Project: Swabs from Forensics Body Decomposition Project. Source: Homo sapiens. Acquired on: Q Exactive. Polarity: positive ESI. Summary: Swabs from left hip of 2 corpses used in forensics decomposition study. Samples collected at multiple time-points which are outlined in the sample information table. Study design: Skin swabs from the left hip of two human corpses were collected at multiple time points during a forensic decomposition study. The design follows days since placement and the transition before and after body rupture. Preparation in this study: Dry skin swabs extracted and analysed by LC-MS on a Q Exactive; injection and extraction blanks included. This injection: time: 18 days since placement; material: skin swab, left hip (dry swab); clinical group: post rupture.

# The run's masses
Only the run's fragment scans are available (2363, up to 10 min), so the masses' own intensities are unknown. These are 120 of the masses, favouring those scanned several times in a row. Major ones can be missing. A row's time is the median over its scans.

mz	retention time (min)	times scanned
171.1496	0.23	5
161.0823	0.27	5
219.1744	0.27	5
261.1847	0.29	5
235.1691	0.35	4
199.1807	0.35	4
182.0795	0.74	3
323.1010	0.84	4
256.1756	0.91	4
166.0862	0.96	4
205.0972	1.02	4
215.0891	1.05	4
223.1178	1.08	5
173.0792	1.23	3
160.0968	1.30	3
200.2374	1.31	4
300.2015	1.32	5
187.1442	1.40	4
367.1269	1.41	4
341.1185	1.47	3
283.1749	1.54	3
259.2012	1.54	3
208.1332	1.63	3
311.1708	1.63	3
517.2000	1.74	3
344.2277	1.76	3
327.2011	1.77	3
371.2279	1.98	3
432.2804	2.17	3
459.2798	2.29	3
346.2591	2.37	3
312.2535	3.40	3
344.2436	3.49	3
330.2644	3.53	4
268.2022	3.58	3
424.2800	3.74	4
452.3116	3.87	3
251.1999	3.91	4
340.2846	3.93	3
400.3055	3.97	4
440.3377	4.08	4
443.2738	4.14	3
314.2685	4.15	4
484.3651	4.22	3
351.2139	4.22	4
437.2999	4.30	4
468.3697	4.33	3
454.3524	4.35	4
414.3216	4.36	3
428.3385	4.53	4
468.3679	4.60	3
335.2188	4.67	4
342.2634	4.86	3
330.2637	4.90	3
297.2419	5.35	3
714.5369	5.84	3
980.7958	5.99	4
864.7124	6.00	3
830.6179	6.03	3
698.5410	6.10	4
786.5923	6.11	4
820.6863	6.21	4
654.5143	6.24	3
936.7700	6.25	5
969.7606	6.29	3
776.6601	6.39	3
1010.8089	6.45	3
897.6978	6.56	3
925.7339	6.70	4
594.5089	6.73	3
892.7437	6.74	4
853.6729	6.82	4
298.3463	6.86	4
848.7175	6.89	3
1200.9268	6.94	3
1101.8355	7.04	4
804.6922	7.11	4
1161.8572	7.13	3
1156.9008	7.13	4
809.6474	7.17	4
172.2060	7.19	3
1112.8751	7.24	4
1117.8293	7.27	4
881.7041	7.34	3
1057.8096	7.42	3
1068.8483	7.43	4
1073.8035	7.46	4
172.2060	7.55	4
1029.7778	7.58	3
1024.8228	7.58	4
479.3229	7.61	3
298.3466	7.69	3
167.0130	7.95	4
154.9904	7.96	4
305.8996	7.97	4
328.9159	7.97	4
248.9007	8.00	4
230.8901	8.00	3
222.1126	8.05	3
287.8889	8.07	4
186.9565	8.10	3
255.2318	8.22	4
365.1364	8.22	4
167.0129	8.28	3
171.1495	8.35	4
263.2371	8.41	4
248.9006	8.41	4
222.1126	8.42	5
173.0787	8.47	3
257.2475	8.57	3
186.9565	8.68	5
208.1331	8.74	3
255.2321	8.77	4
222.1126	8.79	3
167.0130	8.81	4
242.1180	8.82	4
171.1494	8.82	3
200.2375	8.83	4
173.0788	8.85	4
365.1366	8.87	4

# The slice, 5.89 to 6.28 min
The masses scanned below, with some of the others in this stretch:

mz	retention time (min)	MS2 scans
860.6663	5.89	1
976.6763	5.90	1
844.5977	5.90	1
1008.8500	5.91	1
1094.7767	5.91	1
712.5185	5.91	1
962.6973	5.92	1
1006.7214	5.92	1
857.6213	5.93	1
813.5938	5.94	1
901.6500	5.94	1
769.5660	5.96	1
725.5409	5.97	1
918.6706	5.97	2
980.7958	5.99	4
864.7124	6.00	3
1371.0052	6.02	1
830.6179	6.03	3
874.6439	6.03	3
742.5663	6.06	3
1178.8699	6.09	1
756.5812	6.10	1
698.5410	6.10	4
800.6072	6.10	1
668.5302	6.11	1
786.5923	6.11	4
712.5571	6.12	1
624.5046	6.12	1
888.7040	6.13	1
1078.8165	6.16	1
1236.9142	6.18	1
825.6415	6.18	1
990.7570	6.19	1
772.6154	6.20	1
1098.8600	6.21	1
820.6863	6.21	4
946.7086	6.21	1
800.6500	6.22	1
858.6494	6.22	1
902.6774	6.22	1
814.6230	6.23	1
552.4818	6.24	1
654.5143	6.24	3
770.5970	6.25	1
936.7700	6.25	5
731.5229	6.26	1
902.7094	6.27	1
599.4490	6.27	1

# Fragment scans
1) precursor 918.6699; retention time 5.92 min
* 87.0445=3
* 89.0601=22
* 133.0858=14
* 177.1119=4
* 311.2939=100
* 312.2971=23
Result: [M+NH4]+ of C46H92O16; probably CCCCCCCCCCCCCCCCCC(=O)OCCOCCOCCOCCOCCOCCOCCOCCOCCOCCOCCOCCOCCOCCO or a near isomer. Confidence 0.70.

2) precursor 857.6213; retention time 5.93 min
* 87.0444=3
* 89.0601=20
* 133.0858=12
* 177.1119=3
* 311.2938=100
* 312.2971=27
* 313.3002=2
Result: Best ion formula, uncertain: C44H89O15+. Confidence 0.73.

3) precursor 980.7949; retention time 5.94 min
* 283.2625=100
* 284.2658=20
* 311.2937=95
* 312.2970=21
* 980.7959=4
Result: Tentatively CCCCCCCCCCCCCCCCCC(=O)OCCOCCOCCOCCOCCOCCOCCOCCOCCOCCOC(=O)CCCCCCCCCCCCCCC or a related isomer (C54H106O13, [M+NH4]+). Confidence 0.60. Class: Glycerolipids.

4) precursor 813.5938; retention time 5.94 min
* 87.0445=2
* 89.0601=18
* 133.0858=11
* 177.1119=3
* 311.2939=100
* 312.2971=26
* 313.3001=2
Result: Tentatively CCCCCCCCCCCCCCCCCC(=O)OCCOCCOCCOCCOCCOCCOCCOCCOCCOCCOCCOCCO or a related isomer (C42H84O14, [M+H]+). Confidence 0.68. Class: Fatty Acyls.

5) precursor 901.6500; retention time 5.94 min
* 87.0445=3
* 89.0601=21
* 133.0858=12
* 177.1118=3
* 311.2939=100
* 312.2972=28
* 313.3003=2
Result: Best ion formula, uncertain: C46H93O16+. Confidence 0.62.
Candidates for C46H92O16 [M+H]+, with the chance of each: CCCCCCCCCCCCCCCCCC(=O)OCCOCCOCCOCCOCCOCCOCCOCCOCCOCCOCCOCCOCCOCCO (0.49); other (0.51)

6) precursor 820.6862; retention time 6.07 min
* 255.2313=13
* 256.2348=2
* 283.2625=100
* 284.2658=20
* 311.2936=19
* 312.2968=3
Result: Tentatively CCCCCCCCCCCCCCCC(=O)OCCOCCOCCOCCOCCOCCOCCOC(=O)CCCCCCCCCCCCCCC or a related isomer (C46H90O10, [M+NH4]+). Confidence 0.54.

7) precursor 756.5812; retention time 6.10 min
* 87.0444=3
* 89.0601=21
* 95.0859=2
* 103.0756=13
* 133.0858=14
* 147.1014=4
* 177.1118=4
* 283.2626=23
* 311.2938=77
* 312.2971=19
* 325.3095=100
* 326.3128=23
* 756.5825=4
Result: By mass alone: 103.0756 C5H11O2+, 89.0601 C4H9O2+. Often a marker: 89.0601 (polyethylene glycol unit); isomers are possible. Formula candidates: C39H82NO12+, score 0.25. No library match.

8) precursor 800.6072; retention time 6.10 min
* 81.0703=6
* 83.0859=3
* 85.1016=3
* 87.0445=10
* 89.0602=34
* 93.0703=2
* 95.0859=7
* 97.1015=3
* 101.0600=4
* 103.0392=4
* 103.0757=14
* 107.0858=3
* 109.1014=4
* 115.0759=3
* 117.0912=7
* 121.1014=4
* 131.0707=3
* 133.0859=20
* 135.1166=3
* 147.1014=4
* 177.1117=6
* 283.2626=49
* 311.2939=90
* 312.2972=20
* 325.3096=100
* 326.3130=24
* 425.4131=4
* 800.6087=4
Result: C41H86NO13+; most likely C41H82O13 as [M+NH4]+. No structure assigned. Confidence 0.85.

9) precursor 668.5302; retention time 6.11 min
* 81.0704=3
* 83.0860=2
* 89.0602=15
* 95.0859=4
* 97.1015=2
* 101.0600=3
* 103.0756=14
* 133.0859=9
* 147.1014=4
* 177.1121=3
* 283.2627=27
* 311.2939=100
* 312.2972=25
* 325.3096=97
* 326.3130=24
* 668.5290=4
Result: By mass alone: 103.0756 C5H11O2+, 89.0602 C4H9O2+. Often a marker: 89.0602 (polyethylene glycol unit); isomers are possible. Formula candidates: C35H74NO10+, score 0.23. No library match.

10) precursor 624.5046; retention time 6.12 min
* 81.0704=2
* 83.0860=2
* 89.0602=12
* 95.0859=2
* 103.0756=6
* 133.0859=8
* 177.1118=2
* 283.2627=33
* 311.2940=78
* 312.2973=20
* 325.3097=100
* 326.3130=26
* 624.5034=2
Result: C33H70NO9+; most likely C33H66O9 as [M+NH4]+. No structure assigned. Confidence 0.87.

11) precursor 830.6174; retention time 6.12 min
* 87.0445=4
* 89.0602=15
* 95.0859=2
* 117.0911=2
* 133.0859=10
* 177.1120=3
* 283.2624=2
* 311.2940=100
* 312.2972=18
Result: [M+NH4]+ of C42H84O14; probably CCCCCCCCCCCCCCCCCC(=O)OCCOCCOCCOCCOCCOCCOCCOCCOCCOCCOCCOCCO or a near isomer. Confidence 0.72.

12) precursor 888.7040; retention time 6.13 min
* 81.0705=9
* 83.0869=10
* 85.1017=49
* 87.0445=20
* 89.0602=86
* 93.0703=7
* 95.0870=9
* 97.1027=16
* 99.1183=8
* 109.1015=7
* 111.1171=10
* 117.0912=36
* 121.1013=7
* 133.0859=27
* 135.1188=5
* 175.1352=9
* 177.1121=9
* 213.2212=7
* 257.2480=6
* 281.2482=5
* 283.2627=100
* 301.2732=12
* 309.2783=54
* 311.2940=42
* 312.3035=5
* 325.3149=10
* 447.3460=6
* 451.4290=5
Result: By mass alone: 117.0912 C6H13O2+, 111.1171 C8H15+, 89.0602 C4H9O2+, 87.0445 C4H7O2+, 85.1017 C6H13+. Often a marker: 89.0602 (polyethylene glycol unit); isomers are possible. No confident formula. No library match.

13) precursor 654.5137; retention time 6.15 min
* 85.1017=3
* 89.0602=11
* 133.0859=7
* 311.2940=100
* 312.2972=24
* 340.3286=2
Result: [M+NH4]+ of C34H68O10; probably CCCCCCCCCCCCCCCCCC(=O)OCCOCCOCCOCCOCCOCCOCCOCCO or a near isomer. Confidence 0.74.

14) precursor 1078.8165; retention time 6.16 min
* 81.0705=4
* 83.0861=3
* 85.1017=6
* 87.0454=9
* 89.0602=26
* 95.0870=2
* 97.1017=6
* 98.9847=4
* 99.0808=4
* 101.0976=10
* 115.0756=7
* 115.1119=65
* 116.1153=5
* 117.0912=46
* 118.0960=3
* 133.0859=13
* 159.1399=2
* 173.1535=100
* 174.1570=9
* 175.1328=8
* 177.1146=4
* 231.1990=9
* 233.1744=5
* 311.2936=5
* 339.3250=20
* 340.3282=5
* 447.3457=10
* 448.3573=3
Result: By mass alone: 117.0912 C6H13O2+, 115.1119 C7H15O+, 115.0756 C6H11O2+, 89.0602 C4H9O2+, 85.1017 C6H13+. Often a marker: 89.0602 (polyethylene glycol unit); isomers are possible. No confident formula. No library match.

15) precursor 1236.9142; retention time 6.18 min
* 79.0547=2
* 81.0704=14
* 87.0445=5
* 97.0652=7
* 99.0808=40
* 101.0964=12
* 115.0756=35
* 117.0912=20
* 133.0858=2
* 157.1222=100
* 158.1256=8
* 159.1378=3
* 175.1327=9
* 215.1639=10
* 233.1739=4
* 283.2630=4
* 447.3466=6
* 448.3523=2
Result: By mass alone: 117.0912 C6H13O2+, 115.0756 C6H11O2+, 101.0964 C6H13O+, 99.0808 C6H11O+, 81.0704 C6H9+. No confident formula. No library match.

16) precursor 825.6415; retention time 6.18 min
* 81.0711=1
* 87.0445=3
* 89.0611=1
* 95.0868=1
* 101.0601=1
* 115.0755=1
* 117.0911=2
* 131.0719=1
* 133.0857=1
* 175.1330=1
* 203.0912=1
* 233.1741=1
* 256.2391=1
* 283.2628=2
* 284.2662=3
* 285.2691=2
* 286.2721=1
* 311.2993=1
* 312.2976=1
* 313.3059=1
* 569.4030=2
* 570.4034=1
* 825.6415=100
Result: Comes out with scan 6, and together they fit one molecule, C46H90O10, as [M+NH4]+ there and [M+Na]+ here. Without that clue: By mass alone: 117.0911 C6H13O2+, 115.0755 C6H11O2+, 101.0601 C5H9O2+, 87.0445 C4H7O2+. No confident formula. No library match.

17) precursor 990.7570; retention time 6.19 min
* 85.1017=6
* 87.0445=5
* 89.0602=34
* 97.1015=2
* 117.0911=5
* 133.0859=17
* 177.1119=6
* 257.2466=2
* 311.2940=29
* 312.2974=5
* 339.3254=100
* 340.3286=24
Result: By mass alone: 89.0602 C4H9O2+, 87.0445 C4H7O2+, 85.1017 C6H13+. Often a marker: 89.0602 (polyethylene glycol unit); isomers are possible. No confident formula. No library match.

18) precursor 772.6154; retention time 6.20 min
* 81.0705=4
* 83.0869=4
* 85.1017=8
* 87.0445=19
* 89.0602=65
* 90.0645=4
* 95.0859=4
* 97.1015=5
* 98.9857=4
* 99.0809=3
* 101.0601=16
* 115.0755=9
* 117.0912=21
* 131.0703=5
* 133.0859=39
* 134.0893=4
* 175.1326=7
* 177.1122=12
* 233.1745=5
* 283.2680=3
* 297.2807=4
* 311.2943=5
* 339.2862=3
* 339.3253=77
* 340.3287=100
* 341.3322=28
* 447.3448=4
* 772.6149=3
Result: Best ion formula, uncertain: C40H86NO12+. This scan alone may not settle the call. Confidence 0.89.

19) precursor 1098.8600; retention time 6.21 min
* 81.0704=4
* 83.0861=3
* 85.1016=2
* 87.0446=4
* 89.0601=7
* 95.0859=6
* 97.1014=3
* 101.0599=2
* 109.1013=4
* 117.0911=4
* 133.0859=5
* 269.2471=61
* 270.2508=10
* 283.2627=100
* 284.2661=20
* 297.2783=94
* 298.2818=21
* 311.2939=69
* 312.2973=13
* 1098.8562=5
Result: By mass alone: 95.0859 C7H11+, 89.0601 C4H9O2+. No confident formula. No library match.

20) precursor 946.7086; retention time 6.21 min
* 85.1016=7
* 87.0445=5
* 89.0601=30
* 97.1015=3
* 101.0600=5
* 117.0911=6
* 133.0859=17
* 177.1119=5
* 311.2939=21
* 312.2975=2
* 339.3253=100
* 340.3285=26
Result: By mass alone: 117.0911 C6H13O2+, 89.0601 C4H9O2+, 85.1016 C6H13+. Often a marker: 89.0601 (polyethylene glycol unit); isomers are possible. No confident formula. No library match. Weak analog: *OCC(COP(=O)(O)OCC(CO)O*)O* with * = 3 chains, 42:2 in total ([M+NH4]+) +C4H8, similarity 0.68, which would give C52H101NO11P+.

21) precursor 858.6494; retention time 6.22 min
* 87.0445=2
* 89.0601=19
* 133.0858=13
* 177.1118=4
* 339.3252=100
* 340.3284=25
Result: C44H92NO14+; most likely C44H88O14 as [M+NH4]+. No structure assigned. Confidence 0.88.
Candidates for C44H88O14 [M+NH4]+, with the chance of each: CCCCCCCCCCCCCCCCCCCC(=O)OCCOCCOCCOCCOCCOCCOCCOCCOCCOCCOCCOCCO (in silico) (0.18); CCCCCCCCC=CCCCCCCCCOCCOCCOCCOCCOCCOCCOCCOCCOCCOCCOCCOCCOCCO (in silico) (0.03); other (0.79)

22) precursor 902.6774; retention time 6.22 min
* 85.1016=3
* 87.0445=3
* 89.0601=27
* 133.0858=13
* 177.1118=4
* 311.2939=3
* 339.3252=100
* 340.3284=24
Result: Tentatively CCCCCCCCCCCCCCCCCCCC(=O)OCCOCCOCCOCCOCCOCCOCCOCCOCCOCCOCCOCCOCCO or a related isomer (C46H92O15, [M+NH4]+). Confidence 0.68.

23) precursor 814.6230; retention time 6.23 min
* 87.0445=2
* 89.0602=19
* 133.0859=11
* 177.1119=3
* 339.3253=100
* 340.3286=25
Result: C42H88NO13+; most likely C42H84O13 as [M+NH4]+. No structure assigned. Confidence 0.84.
Candidates for C42H84O13 [M+NH4]+, with the chance of each: CCCCCCCCCCCCCCCCCCCC(=O)OCCOCCOCCOCCOCCOCCOCCOCCOCCOCCOCCO (in silico) (0.19); other (0.81)

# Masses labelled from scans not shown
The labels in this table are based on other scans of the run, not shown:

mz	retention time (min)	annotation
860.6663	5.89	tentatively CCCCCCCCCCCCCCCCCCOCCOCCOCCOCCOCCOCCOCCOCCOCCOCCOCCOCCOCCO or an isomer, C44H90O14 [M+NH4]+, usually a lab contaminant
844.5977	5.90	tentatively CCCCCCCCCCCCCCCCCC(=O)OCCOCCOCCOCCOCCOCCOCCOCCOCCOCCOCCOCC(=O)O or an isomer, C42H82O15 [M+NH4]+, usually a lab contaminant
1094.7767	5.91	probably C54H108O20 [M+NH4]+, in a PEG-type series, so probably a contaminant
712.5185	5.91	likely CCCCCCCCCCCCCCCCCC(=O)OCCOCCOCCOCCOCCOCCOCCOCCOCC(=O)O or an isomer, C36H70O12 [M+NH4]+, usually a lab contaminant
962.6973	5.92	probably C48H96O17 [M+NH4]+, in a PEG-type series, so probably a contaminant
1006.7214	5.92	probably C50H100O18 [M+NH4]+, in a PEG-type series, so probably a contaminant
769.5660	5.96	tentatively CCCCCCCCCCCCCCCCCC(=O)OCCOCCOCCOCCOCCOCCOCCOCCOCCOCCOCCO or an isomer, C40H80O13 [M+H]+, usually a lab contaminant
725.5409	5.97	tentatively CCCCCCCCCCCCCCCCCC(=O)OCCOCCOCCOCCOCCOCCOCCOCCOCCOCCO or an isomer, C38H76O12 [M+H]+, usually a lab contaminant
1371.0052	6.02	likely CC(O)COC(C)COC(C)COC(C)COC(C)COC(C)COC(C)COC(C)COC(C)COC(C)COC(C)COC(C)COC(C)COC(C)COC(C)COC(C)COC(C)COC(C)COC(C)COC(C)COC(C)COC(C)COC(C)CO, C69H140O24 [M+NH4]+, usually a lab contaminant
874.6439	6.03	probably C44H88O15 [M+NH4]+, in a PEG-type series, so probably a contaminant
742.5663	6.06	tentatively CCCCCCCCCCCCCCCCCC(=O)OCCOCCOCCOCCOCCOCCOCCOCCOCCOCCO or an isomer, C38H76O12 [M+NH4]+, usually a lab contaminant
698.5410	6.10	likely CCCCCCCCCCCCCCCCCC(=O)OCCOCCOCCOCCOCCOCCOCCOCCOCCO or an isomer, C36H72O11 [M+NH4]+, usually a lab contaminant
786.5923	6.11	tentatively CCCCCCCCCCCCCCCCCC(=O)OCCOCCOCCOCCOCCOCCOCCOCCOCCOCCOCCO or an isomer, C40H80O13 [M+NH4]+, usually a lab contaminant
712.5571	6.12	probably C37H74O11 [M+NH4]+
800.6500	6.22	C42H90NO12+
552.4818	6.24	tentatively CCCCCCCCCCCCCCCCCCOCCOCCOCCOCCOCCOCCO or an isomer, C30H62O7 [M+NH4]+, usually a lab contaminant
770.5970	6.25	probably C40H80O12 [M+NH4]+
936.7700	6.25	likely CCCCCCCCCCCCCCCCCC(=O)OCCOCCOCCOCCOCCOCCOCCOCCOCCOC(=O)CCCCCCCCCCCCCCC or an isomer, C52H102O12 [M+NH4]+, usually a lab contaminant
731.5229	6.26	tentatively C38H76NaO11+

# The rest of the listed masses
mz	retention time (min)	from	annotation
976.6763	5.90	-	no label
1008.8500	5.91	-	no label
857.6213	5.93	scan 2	tentatively C44H89O15+
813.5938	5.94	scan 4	tentatively CCCCCCCCCCCCCCCCCC(=O)OCCOCCOCCOCCOCCOCCOCCOCCOCCOCCOCCOCCO or an isomer, C42H84O14 [M+H]+, usually a lab contaminant
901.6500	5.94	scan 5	tentatively C46H93O16+
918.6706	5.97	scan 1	likely CCCCCCCCCCCCCCCCCC(=O)OCCOCCOCCOCCOCCOCCOCCOCCOCCOCCOCCOCCOCCOCCO or an isomer, C46H92O16 [M+NH4]+, usually a lab contaminant
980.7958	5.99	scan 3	tentatively CCCCCCCCCCCCCCCCCC(=O)OCCOCCOCCOCCOCCOCCOCCOCCOCCOCCOC(=O)CCCCCCCCCCCCCCC or an isomer, C54H106O13 [M+NH4]+, usually a lab contaminant
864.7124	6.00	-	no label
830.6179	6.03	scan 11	likely CCCCCCCCCCCCCCCCCC(=O)OCCOCCOCCOCCOCCOCCOCCOCCOCCOCCOCCOCCO or an isomer, C42H84O14 [M+NH4]+, usually a lab contaminant
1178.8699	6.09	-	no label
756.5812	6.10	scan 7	no label
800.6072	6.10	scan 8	probably C41H82O13 [M+NH4]+
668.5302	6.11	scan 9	no label
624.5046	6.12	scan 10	probably C33H66O9 [M+NH4]+
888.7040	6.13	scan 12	no label
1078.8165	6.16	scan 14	no label
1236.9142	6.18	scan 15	no label
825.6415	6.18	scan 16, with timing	probably [M+Na]+ of the molecule that gives 820.6863 (C46H90O10), usually a lab contaminant
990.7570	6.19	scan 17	no label
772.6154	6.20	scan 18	tentatively C40H86NO12+
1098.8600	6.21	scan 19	no label
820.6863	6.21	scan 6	tentatively CCCCCCCCCCCCCCCC(=O)OCCOCCOCCOCCOCCOCCOCCOC(=O)CCCCCCCCCCCCCCC or an isomer, C46H90O10 [M+NH4]+, usually a lab contaminant
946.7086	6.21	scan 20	no label
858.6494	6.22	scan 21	probably C44H88O14 [M+NH4]+
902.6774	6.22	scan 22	tentatively CCCCCCCCCCCCCCCCCCCC(=O)OCCOCCOCCOCCOCCOCCOCCOCCOCCOCCOCCOCCOCCO or an isomer, C46H92O15 [M+NH4]+, usually a lab contaminant
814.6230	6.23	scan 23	probably C42H84O13 [M+NH4]+
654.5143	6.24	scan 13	likely CCCCCCCCCCCCCCCCCC(=O)OCCOCCOCCOCCOCCOCCOCCOCCO or an isomer, C34H68O10 [M+NH4]+, usually a lab contaminant
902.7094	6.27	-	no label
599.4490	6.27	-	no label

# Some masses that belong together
- At 6.21 min, 2 masses probably come from one molecule, tentatively CCCCCCCCCCCCCCCC(=O)OCCOCCOCCOCCOCCOCCOCCOC(=O)CCCCCCCCCCCCCCC or an isomer (C46H90O10), usually a lab contaminant: 820.6863 [M+NH4]+ and 825.6415 [M+Na]+.